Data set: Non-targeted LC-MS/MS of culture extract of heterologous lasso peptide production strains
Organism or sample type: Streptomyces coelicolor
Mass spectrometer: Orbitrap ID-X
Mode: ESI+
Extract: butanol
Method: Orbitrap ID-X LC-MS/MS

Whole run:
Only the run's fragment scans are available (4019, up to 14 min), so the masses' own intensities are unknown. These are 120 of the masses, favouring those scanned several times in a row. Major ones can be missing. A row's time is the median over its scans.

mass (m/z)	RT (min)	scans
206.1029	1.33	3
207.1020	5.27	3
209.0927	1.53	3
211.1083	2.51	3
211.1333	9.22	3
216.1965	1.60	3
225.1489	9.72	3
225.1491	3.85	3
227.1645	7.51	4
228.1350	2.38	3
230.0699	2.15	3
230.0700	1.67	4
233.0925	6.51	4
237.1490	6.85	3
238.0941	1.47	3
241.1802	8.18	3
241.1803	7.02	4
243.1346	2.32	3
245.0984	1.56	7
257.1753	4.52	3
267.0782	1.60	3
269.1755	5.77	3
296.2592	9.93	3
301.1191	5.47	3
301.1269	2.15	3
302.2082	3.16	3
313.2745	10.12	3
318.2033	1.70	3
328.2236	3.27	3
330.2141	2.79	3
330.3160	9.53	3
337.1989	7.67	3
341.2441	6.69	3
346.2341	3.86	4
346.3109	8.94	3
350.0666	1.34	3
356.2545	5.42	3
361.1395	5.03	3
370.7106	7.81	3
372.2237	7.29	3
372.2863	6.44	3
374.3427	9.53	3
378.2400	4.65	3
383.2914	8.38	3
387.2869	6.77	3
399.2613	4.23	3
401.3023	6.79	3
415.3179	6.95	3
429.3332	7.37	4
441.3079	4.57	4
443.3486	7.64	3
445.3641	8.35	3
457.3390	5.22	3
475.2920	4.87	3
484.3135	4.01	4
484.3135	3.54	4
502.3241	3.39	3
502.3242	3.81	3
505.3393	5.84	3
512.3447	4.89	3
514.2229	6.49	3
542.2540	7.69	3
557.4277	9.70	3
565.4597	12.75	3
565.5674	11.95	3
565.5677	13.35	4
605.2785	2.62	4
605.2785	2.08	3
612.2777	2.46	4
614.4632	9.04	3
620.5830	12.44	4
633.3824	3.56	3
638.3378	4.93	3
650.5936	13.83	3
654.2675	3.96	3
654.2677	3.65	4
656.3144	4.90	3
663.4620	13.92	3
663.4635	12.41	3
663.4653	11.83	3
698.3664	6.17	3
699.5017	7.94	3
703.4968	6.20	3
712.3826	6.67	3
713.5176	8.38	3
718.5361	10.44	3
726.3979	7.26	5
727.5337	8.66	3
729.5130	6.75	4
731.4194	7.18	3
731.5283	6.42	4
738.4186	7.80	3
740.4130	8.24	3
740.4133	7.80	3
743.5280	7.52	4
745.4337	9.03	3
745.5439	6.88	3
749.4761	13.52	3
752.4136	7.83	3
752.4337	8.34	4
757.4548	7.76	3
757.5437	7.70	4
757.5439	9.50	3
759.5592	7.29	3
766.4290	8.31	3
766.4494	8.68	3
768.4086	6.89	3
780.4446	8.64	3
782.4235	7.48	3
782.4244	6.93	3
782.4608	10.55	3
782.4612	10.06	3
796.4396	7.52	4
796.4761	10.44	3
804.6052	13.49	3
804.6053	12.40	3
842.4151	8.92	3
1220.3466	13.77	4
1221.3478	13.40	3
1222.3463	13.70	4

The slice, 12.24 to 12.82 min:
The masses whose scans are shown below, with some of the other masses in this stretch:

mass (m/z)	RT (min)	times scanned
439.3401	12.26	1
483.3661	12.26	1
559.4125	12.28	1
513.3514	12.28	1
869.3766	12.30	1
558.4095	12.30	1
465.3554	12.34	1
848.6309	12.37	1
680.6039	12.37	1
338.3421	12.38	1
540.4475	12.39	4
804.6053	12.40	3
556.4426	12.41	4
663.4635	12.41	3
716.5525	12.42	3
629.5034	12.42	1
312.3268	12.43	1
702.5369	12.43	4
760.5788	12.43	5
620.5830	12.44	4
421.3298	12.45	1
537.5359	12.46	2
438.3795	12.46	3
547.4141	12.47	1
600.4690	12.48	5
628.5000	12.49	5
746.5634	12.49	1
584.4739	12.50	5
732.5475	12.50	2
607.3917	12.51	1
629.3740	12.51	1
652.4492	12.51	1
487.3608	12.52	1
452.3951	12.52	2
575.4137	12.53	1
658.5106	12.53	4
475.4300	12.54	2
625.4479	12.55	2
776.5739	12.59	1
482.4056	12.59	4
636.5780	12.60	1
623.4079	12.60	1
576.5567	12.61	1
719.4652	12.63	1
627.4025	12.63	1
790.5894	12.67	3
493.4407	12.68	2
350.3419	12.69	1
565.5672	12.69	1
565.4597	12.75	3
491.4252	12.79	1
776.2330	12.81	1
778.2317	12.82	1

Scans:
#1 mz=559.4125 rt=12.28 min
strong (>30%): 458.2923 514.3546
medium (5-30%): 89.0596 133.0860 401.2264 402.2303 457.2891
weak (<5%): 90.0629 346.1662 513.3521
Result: Losses from the precursor: C2H7N to 514.3546. Small ions: 133.0860 C6H13O3+, 89.0596 C4H9O2+. Candidate ion formulas, none certain: C33H55N2O5+ 0.18.

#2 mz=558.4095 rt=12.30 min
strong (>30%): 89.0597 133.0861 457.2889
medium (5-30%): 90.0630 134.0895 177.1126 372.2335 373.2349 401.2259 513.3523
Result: Losses from the precursor: C2H7N to 513.3523. Small ions: 133.0861 C6H13O3+, 89.0597 C4H9O2+.

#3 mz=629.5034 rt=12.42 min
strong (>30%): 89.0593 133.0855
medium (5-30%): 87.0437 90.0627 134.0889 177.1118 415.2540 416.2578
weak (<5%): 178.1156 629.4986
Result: Tentatively CCCCCCCCCCCCCCOCCOCCOCCOCCOCCOCCOCCOCCOCCO or a related isomer (C32H66O10, [M+NH4]+). The selected precursor is its M+1 isotope peak. Confidence 0.58.

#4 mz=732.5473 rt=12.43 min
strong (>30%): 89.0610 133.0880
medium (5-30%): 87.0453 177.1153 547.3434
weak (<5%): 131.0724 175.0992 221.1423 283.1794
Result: Best ion formula, uncertain: C36H78NO13+. This scan alone may not settle the call.

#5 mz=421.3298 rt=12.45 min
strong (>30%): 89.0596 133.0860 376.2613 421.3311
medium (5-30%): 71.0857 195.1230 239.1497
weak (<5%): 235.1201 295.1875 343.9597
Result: Small ions: 133.0860 C6H13O3+, 89.0596 C4H9O2+, 71.0857 C5H11+.

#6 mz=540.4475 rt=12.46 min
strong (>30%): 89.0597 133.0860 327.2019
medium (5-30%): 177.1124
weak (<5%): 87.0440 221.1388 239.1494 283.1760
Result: Tentatively CCCCCCCCCCCCCCOCCOCCOCCOCCOCCOCCOCCO or a related isomer (C28H58O8, [M+NH4]+). Confidence 0.61. Likely class: Organooxygen compounds.
Assigned peaks:
  m/z 239.1494 C10H23O6+
  m/z 283.1760 C12H27O7+
  m/z 327.2019 C14H31O8+

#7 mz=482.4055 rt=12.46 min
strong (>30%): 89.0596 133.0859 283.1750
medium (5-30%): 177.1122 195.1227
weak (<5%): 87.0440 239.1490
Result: Ion C25H56NO7+, likely [M+NH4]+ of C25H52O7; structure open. Confidence 0.89.
Assigned peaks:
  m/z 195.1227 C8H19O5+
  m/z 239.1490 C10H23O6+
  m/z 283.1750 C12H27O7+
Possible structures for C25H52O7 [M+NH4]+ (probability):
  CCCCCCCCCCCCCOCCOCCOCCOCCOCCOCCO (27%)
  CCCCCCCCCCCC(C)OCCOCCOCCOCCOCCOCCO (in silico) (8%)
  none of these (65%)

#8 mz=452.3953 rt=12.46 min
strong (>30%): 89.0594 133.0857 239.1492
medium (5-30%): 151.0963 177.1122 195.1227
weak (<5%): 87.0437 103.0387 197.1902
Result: Likely CCCCCCCCCCCCCCOCCOCCOCCOCCOCCO or a close isomer (C24H50O6, [M+NH4]+). Confidence 0.75. Likely class: Organooxygen compounds.
Assigned peaks:
  m/z 151.0963 C6H15O4+
  m/z 195.1227 C8H19O5+
  m/z 239.1492 C10H23O6+

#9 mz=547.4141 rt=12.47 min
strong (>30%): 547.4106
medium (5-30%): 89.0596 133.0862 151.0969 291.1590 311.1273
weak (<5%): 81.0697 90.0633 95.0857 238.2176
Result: Small ions: 151.0969 C6H15O4+, 133.0862 C6H13O3+, 95.0857 C7H11+, 89.0596 C4H9O2+, 81.0697 C6H9+. Candidate ion formulas, none certain: C30H60O6P+ 0.34.

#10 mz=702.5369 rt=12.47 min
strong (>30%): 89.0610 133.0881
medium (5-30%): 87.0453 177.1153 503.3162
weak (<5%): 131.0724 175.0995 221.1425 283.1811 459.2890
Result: Best ion formula, uncertain: C35H76NO12+.

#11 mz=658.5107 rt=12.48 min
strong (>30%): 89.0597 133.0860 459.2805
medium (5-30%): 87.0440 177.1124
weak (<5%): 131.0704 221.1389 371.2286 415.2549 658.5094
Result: Ion C33H72NO11+, likely [M+NH4]+ of C33H68O11; structure open. Confidence 0.78. Likely class: Organooxygen compounds.
Assigned peaks:
  m/z 87.0440 C4H7O2+
  m/z 89.0597 C4H9O2+
  m/z 133.0860 C6H13O3+
  m/z 177.1124 C8H17O4+
  m/z 459.2805 C20H43O11+
  m/z 658.5094 C33H72NO11+ precursor
Possible structures for C33H68O11 [M+NH4]+ (probability):
  C13-Alcohol-10-ethoxylate, CCCCCCCCCCCCCOCCOCCOCCOCCOCCOCCOCCOCCOCCOCCO (23%)
  CCCCCCCCCCCC(C)OCCOCCOCCOCCOCCOCCOCCOCCOCCOCCO (20%)
  CC(C)CCCCCCCCCCOCCOCCOCCOCCOCCOCCOCCOCCOCCOCCO (5%)
  none of these (52%)

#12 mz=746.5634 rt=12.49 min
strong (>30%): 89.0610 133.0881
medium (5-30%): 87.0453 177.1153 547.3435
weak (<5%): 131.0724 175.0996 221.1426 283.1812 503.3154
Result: Best ion formula, uncertain: C37H80NO13+.

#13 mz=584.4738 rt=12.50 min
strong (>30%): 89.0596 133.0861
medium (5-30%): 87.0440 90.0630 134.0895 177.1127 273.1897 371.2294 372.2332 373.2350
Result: Tentatively CCCCCCCCCCCCCCOCCOCCOCCOCCOCCOCCOCCOCCO or a related isomer (C30H62O9, [M+NH4]+). Confidence 0.56. Likely class: Organooxygen compounds.
Assigned peaks:
  m/z 87.0440 C4H7O2+
  m/z 89.0596 C4H9O2+
  m/z 133.0861 C6H13O3+
  m/z 177.1127 C8H17O4+

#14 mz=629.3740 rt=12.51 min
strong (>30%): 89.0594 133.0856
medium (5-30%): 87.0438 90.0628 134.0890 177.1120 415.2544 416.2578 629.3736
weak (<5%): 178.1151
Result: Best ion formula, uncertain: C38H55NaO4P+. This ion alone may not settle the call.

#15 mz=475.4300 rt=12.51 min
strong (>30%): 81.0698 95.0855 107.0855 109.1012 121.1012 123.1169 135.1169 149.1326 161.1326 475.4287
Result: Best ion formula, uncertain: C35H55+. This ion alone may not settle the call. Confidence 0.89.
Assigned peaks:
  m/z 81.0698 C6H9+
  m/z 95.0855 C7H11+
  m/z 107.0855 C8H11+
  m/z 109.1012 C8H13+
  m/z 121.1012 C9H13+
  m/z 123.1169 C9H15+
  m/z 135.1169 C10H15+
  m/z 149.1326 C11H17+
  m/z 161.1326 C12H17+
  m/z 475.4287 C35H55+ precursor

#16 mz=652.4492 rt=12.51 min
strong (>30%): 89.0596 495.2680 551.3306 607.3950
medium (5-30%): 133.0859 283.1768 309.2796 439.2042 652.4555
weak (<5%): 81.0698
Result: Small ions: 133.0859 C6H13O3+, 89.0596 C4H9O2+.

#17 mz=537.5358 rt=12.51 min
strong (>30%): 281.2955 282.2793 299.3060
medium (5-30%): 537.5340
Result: Likely N-[2-(hexadecanoylamino)ethyl]hexadecanamide, CCCCCCCCCCCCCCCC(=O)NCCNC(=O)CCCCCCCCCCCCCCC or a close isomer (C34H68N2O2, [M+H]+). Confidence 0.73. Likely class: Fatty Acyls.
Assigned peaks:
  m/z 281.2955 C18H37N2+
  m/z 282.2793 C18H36NO+
  m/z 299.3060 C18H39N2O+
  m/z 537.5340 C34H69N2O2+ precursor

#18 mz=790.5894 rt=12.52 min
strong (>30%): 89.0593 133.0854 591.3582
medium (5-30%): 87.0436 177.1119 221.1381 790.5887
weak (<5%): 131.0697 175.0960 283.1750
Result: Ion C39H84NO14+, likely [M+NH4]+ of C39H80O14; structure open. Confidence 0.77. Likely class: Organooxygen compounds.
Assigned peaks:
  m/z 87.0436 C4H7O2+
  m/z 89.0593 C4H9O2+
  m/z 131.0697 C6H11O3+
  m/z 133.0854 C6H13O3+
  m/z 175.0960 C8H15O4+
  m/z 177.1119 C8H17O4+
  m/z 221.1381 C10H21O5+
  m/z 283.1750 C12H27O7+
  m/z 591.3582 C26H55O14+
  m/z 790.5887 C39H84NO14+ precursor

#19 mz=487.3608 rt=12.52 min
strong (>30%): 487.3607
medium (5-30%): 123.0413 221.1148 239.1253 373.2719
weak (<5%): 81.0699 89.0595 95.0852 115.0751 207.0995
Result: Ion C25H52NaO7+, likely [M+Na]+ of C25H52O7; structure open. Confidence 0.83. Likely class: Organooxygen compounds. This ion alone may not settle the call.
Assigned peaks:
  m/z 81.0699 C6H9+
  m/z 95.0852 C7H11+
  m/z 115.0751 C6H11O2+
  m/z 487.3607 C25H52NaO7+ precursor

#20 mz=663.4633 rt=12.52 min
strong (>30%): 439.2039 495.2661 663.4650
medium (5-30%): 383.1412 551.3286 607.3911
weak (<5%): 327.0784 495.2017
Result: Best ion formula, uncertain: C33H68NaO11+. This ion alone may not settle the call. Much of the strong signal is not assigned to this ion.

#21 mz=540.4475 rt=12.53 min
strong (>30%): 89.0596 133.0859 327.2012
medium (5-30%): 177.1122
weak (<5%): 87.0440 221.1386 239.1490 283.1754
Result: Tentatively CCCCCCCCCCCCCCOCCOCCOCCOCCOCCOCCOCCO or a related isomer (C28H58O8, [M+NH4]+). Confidence 0.61. Likely class: Organooxygen compounds.
Assigned peaks:
  m/z 239.1490 C10H23O6+
  m/z 283.1754 C12H27O7+
  m/z 327.2012 C14H31O8+

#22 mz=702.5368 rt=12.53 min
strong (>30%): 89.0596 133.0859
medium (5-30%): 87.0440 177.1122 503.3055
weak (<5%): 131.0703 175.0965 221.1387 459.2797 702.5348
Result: Best ion formula, uncertain: C35H76NO12+. Confidence 0.58.
Assigned peaks:
  m/z 87.0440 C4H7O2+
  m/z 89.0596 C4H9O2+
  m/z 133.0859 C6H13O3+
  m/z 177.1122 C8H17O4+
  m/z 503.3055 C22H47O12+
  m/z 702.5348 C35H76NO12+ precursor
Possible structures for C35H72O12 [M+NH4]+ (probability):
  CCCCCCCCCCCCCOCCOCCOCCOCCOCCOCCOCCOCCOCCOCCOCCO (41%)
  none of these (59%)

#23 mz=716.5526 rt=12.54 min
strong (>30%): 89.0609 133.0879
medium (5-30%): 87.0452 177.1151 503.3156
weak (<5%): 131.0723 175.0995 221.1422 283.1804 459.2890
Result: Best ion formula, uncertain: C36H78NO12+. This scan alone may not settle the call.

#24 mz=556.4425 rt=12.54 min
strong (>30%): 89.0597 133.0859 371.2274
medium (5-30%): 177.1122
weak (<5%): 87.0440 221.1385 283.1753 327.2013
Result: Likely Octaethylene glycol monododecyl ether, CCCCCCCCCCCCOCCOCCOCCOCCOCCOCCOCCOCCO or a close isomer (C28H58O9, [M+NH4]+). Confidence 0.75. Likely class: Organooxygen compounds.
Assigned peaks:
  m/z 87.0440 C4H7O2+
  m/z 89.0597 C4H9O2+
  m/z 133.0859 C6H13O3+
  m/z 177.1122 C8H17O4+
  m/z 283.1753 C12H27O7+
  m/z 327.2013 C14H31O8+
  m/z 371.2274 C16H35O9+

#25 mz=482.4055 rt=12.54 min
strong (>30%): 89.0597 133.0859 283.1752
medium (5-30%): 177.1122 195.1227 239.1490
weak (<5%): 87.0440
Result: Ion C25H56NO7+, likely [M+NH4]+ of C25H52O7; structure open. Confidence 0.89. Likely class: Organooxygen compounds.
Assigned peaks:
  m/z 195.1227 C8H19O5+
  m/z 239.1490 C10H23O6+
  m/z 283.1752 C12H27O7+
Possible structures for C25H52O7 [M+NH4]+ (probability):
  CCCCCCCCCCCCCOCCOCCOCCOCCOCCOCCO (27%)
  CCCCCCCCCCCC(C)OCCOCCOCCOCCOCCOCCO (in silico) (8%)
  none of these (65%)

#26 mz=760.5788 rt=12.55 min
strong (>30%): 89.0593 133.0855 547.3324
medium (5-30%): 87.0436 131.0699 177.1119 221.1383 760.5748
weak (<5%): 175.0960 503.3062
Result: Ion C38H82NO13+, likely [M+NH4]+ of C38H78O13; structure open. Confidence 0.81. Likely class: Organooxygen compounds.
Assigned peaks:
  m/z 87.0436 C4H7O2+
  m/z 89.0593 C4H9O2+
  m/z 131.0699 C6H11O3+
  m/z 133.0855 C6H13O3+
  m/z 175.0960 C8H15O4+
  m/z 177.1119 C8H17O4+
  m/z 221.1383 C10H21O5+
  m/z 503.3062 C22H47O12+
  m/z 547.3324 C24H51O13+
  m/z 760.5748 C38H82NO13+ precursor
Possible structures for C38H78O13 [M+NH4]+ (probability):
  CCCCCCCCCCCCCCOCCOCCOCCOCCOCCOCCOCCOCCOCCOCCOCCOCCO (36%)
  CCCCCCCCCCCCC(C)OCCOCCOCCOCCOCCOCCOCCOCCOCCOCCOCCOCCO (in silico) (3%)
  none of these (61%)

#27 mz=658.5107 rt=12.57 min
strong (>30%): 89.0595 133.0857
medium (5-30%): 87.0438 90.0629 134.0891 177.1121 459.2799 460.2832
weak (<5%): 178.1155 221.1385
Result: Ion C33H72NO11+, likely [M+NH4]+ of C33H68O11; structure open. Confidence 0.75. Likely class: Organooxygen compounds.
Assigned peaks:
  m/z 87.0438 C4H7O2+
  m/z 89.0595 C4H9O2+
  m/z 133.0857 C6H13O3+
  m/z 177.1121 C8H17O4+
  m/z 459.2799 C20H43O11+
Possible structures for C33H68O11 [M+NH4]+ (probability):
  CCCCCCCCCCCC(C)OCCOCCOCCOCCOCCOCCOCCOCCOCCOCCO (21%)
  C13-Alcohol-10-ethoxylate, CCCCCCCCCCCCCOCCOCCOCCOCCOCCOCCOCCOCCOCCOCCO (17%)
  none of these (62%)

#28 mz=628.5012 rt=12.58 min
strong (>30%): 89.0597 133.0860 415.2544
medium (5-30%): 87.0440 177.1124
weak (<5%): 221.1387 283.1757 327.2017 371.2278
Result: Tentatively CCCCCCCCCCCCCCOCCOCCOCCOCCOCCOCCOCCOCCOCCO or a related isomer (C32H66O10, [M+NH4]+). Confidence 0.66. Likely class: Organooxygen compounds.
Assigned peaks:
  m/z 87.0440 C4H7O2+
  m/z 89.0597 C4H9O2+
  m/z 133.0860 C6H13O3+
  m/z 177.1124 C8H17O4+
  m/z 415.2544 C18H39O10+

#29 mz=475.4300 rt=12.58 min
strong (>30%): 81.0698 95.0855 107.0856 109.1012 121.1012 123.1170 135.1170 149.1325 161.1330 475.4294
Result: Ion formula C35H55+; adduct and structure open. This ion alone may not settle the call. Confidence 0.92.
Assigned peaks:
  m/z 81.0698 C6H9+
  m/z 95.0855 C7H11+
  m/z 107.0856 C8H11+
  m/z 109.1012 C8H13+
  m/z 121.1012 C9H13+
  m/z 123.1170 C9H15+
  m/z 135.1170 C10H15+
  m/z 149.1325 C11H17+
  m/z 161.1330 C12H17+
  m/z 475.4294 C35H55+ precursor

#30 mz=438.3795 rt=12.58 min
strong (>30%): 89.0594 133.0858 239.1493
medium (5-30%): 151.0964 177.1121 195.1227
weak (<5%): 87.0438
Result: Ion C23H52NO6+, likely [M+NH4]+ of C23H48O6; structure open. Confidence 0.90. Likely class: Organooxygen compounds.
Assigned peaks:
  m/z 151.0964 C6H15O4+
  m/z 195.1227 C8H19O5+
  m/z 239.1493 C10H23O6+
Possible structures for C23H48O6 [M+NH4]+ (probability):
  2-[2-[2-[2-(2-tridecoxyethoxy)ethoxy]ethoxy]ethoxy]ethanol, CCCCCCCCCCCCCOCCOCCOCCOCCOCCO (13%)
  CCCCCCCCCCCC(C)OCCOCCOCCOCCOCCO (in silico) (8%)
  CCCCCCCC(CCCCC)OCCOCCOCCOCCOCCO (3%)
  none of these (76%)

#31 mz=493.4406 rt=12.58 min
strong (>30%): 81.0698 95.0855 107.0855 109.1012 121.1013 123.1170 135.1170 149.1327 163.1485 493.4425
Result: Ion C35H57O+, likely [M+H]+ of C35H56O; structure open. Confidence 0.71. Likely class: Prenol lipids.
Assigned peaks:
  m/z 81.0698 C6H9+
  m/z 95.0855 C7H11+
  m/z 107.0855 C8H11+
  m/z 109.1012 C8H13+
  m/z 121.1013 C9H13+
  m/z 123.1170 C9H15+
  m/z 135.1170 C10H15+
  m/z 149.1327 C11H17+
  m/z 163.1485 C12H19+
  m/z 493.4425 C35H57O+ precursor

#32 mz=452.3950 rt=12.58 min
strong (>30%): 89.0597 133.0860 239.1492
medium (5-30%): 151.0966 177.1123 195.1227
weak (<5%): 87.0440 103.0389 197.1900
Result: Likely CCCCCCCCCCCCCCOCCOCCOCCOCCOCCO or a close isomer (C24H50O6, [M+NH4]+). Confidence 0.75. Likely class: Organooxygen compounds.
Assigned peaks:
  m/z 151.0966 C6H15O4+
  m/z 195.1227 C8H19O5+
  m/z 239.1492 C10H23O6+

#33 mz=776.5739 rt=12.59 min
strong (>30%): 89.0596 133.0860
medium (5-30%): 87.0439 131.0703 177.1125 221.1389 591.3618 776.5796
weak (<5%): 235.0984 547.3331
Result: Best ion formula, uncertain: C38H82NO14+. Confidence 0.50. Likely class: Organooxygen compounds.
Assigned peaks:
  m/z 87.0439 C4H7O2+
  m/z 89.0596 C4H9O2+
  m/z 131.0703 C6H11O3+
  m/z 133.0860 C6H13O3+
  m/z 177.1125 C8H17O4+
  m/z 221.1389 C10H21O5+
  m/z 547.3331 C24H51O13+
  m/z 776.5796 C38H82NO14+ precursor
Possible structures for C38H78O14 [M+NH4]+ (probability):
  CCCCCCCCCCCCOCCOCCOCCOCCOCCOCCOCCOCCOCCOCCOCCOCCOCCO (42%)
  none of these (58%)

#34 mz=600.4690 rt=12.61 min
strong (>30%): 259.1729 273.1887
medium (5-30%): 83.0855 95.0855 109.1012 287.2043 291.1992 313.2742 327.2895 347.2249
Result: Ion formula C30H66NO10+; adduct and structure open. This scan alone may not settle the call. Much of the strong signal is not assigned to this ion.

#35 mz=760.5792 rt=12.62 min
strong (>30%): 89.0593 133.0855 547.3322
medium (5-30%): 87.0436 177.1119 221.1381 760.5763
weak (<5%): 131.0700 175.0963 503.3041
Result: Ion C38H82NO13+, likely [M+NH4]+ of C38H78O13; structure open. Confidence 0.81. Likely class: Organooxygen compounds.
Assigned peaks:
  m/z 87.0436 C4H7O2+
  m/z 89.0593 C4H9O2+
  m/z 131.0700 C6H11O3+
  m/z 133.0855 C6H13O3+
  m/z 177.1119 C8H17O4+
  m/z 221.1381 C10H21O5+
  m/z 547.3322 C24H51O13+
  m/z 760.5763 C38H82NO13+ precursor
Possible structures for C38H78O13 [M+NH4]+ (probability):
  CCCCCCCCCCCCCCOCCOCCOCCOCCOCCOCCOCCOCCOCCOCCOCCOCCO (36%)
  CCCCCCCCCCCCC(C)OCCOCCOCCOCCOCCOCCOCCOCCOCCOCCOCCOCCO (in silico) (3%)
  none of these (61%)

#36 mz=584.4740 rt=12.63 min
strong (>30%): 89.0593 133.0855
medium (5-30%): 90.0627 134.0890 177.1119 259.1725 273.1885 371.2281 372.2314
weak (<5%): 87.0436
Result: Tentatively CCCCCCCCCCCCCCOCCOCCOCCOCCOCCOCCOCCOCCO or a related isomer (C30H62O9, [M+NH4]+). Confidence 0.57.
Assigned peaks:
  m/z 87.0436 C4H7O2+
  m/z 89.0593 C4H9O2+
  m/z 133.0855 C6H13O3+
  m/z 177.1119 C8H17O4+
  m/z 371.2281 C16H35O9+

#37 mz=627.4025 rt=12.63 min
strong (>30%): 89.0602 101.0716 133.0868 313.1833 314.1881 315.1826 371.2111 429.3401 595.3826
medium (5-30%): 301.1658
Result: Small ions: 101.0716 C4H9N2O+, 89.0602 C4H9O2+. Candidate ion formulas, none certain: C33H59N2O7S+ 0.13.

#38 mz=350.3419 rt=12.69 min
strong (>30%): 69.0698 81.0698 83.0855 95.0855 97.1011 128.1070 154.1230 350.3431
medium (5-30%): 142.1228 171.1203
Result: Ion C23H44NO+, likely [M+H]+ of C23H43NO; structure open. Confidence 0.78.
Assigned peaks:
  m/z 69.0698 C5H9+
  m/z 81.0698 C6H9+
  m/z 83.0855 C6H11+
  m/z 95.0855 C7H11+
  m/z 97.1011 C7H13+
  m/z 128.1070 C7H14NO+
  m/z 142.1228 C8H16NO+
  m/z 154.1230 C9H16NO+
  m/z 350.3431 C23H44NO+ precursor

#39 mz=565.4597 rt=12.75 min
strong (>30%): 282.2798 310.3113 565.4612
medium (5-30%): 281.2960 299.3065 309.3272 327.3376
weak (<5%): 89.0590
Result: Candidate ion formulas, none certain: C33H61N2O5+ 0.55. Assuming C33H61N2O5+: assigned ions: 327.3376 C20H43N2O+, 310.3113 C20H40NO+, 309.3272 C20H41N2+, 299.3065 C18H39N2O+, 282.2798 C18H36NO+, 281.2960 C18H37N2+.

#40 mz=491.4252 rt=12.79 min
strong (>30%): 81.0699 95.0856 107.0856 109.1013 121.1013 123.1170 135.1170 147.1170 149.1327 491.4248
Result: Candidate ion formulas, none certain: C35H55O+ 0.89. Assuming C35H55O+: assigned ions: 149.1327 C11H17+, 147.1170 C11H15+, 135.1170 C10H15+, 123.1170 C9H15+, 121.1013 C9H13+, 109.1013 C8H13+, 107.0856 C8H11+, 95.0856 C7H11+, 81.0699 C6H9+.

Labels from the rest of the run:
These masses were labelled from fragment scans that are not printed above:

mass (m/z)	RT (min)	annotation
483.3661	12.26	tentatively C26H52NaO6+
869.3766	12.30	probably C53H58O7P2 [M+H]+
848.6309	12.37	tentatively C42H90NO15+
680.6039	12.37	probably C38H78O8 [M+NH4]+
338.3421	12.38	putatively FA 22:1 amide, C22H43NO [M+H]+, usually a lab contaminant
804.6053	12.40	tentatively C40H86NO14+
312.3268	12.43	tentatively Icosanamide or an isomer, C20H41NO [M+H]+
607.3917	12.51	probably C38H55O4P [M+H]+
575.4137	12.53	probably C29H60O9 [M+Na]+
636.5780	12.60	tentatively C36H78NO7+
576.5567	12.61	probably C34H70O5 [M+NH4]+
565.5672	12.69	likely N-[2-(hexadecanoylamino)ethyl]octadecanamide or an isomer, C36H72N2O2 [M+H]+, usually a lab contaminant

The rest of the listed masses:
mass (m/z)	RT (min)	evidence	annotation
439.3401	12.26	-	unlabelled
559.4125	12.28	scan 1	unlabelled
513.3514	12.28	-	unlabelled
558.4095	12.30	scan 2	unlabelled
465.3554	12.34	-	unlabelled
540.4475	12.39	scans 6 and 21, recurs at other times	tentatively CCCCCCCCCCCCCCOCCOCCOCCOCCOCCOCCOCCO or an isomer, C28H58O8 [M+NH4]+, usually a lab contaminant (perhaps background, or a peak's tail)
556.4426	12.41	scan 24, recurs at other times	likely Octaethylene glycol monododecyl ether or an isomer, C28H58O9 [M+NH4]+, usually a lab contaminant (perhaps background, or a peak's tail)
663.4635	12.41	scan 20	tentatively C33H68NaO11+ (the spectrum may be mixed)
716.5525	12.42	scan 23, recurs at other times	tentatively C36H78NO12+ (perhaps background, or a peak's tail)
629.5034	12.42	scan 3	perhaps an isotope peak of C32H70NO10+
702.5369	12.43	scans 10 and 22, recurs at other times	tentatively C35H76NO12+ (perhaps background, or a peak's tail)
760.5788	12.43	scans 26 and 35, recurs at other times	probably C38H78O13 [M+NH4]+ (perhaps background, or a peak's tail)
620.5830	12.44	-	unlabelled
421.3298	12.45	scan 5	unlabelled
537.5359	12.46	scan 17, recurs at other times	likely N-[2-(hexadecanoylamino)ethyl]hexadecanamide or an isomer, C34H68N2O2 [M+H]+, usually a lab contaminant (perhaps background, or a peak's tail)
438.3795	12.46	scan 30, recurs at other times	probably C23H48O6 [M+NH4]+ (perhaps background, or a peak's tail)
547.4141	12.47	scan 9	unlabelled
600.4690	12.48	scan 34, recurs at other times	probably C30H66NO10+ (the spectrum may be mixed) (perhaps background, or a peak's tail)
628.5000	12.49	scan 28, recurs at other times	tentatively CCCCCCCCCCCCCCOCCOCCOCCOCCOCCOCCOCCOCCOCCO or an isomer, C32H66O10 [M+NH4]+, usually a lab contaminant (perhaps background, or a peak's tail)
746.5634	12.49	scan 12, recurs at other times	tentatively C37H80NO13+ (perhaps background, or a peak's tail)
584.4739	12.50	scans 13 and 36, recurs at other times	tentatively CCCCCCCCCCCCCCOCCOCCOCCOCCOCCOCCOCCOCCO or an isomer, C30H62O9 [M+NH4]+, usually a lab contaminant (perhaps background, or a peak's tail)
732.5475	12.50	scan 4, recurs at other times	tentatively C36H78NO13+ (perhaps background, or a peak's tail)
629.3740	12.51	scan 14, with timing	probably [M+Na]+ of the molecule that gives 607.3917 (C38H55O4P)
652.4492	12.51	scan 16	unlabelled
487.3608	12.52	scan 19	probably C25H52O7 [M+Na]+
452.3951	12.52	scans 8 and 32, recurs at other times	likely CCCCCCCCCCCCCCOCCOCCOCCOCCOCCO or an isomer, C24H50O6 [M+NH4]+, usually a lab contaminant (perhaps background, or a peak's tail)
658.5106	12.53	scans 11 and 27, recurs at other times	probably C33H68O11 [M+NH4]+ (perhaps background, or a peak's tail)
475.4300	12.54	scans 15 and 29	tentatively C35H55+
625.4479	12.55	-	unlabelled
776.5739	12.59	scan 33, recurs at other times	tentatively C38H82NO14+ (perhaps background, or a peak's tail)
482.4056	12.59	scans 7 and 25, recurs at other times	probably C25H52O7 [M+NH4]+ (perhaps background, or a peak's tail)
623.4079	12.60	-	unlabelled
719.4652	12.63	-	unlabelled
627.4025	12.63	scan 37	unlabelled
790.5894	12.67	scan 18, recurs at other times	probably C39H80O14 [M+NH4]+ (perhaps background, or a peak's tail)
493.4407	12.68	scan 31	probably C35H56O [M+H]+
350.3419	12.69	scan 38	probably C23H43NO [M+H]+
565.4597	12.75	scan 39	unlabelled
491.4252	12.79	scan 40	unlabelled
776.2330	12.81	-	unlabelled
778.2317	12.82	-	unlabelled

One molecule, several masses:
- At 12.51 min, 2 masses probably come from one molecule, C38H55O4P: 607.3917 [M+H]+ and 629.3740 [M+Na]+.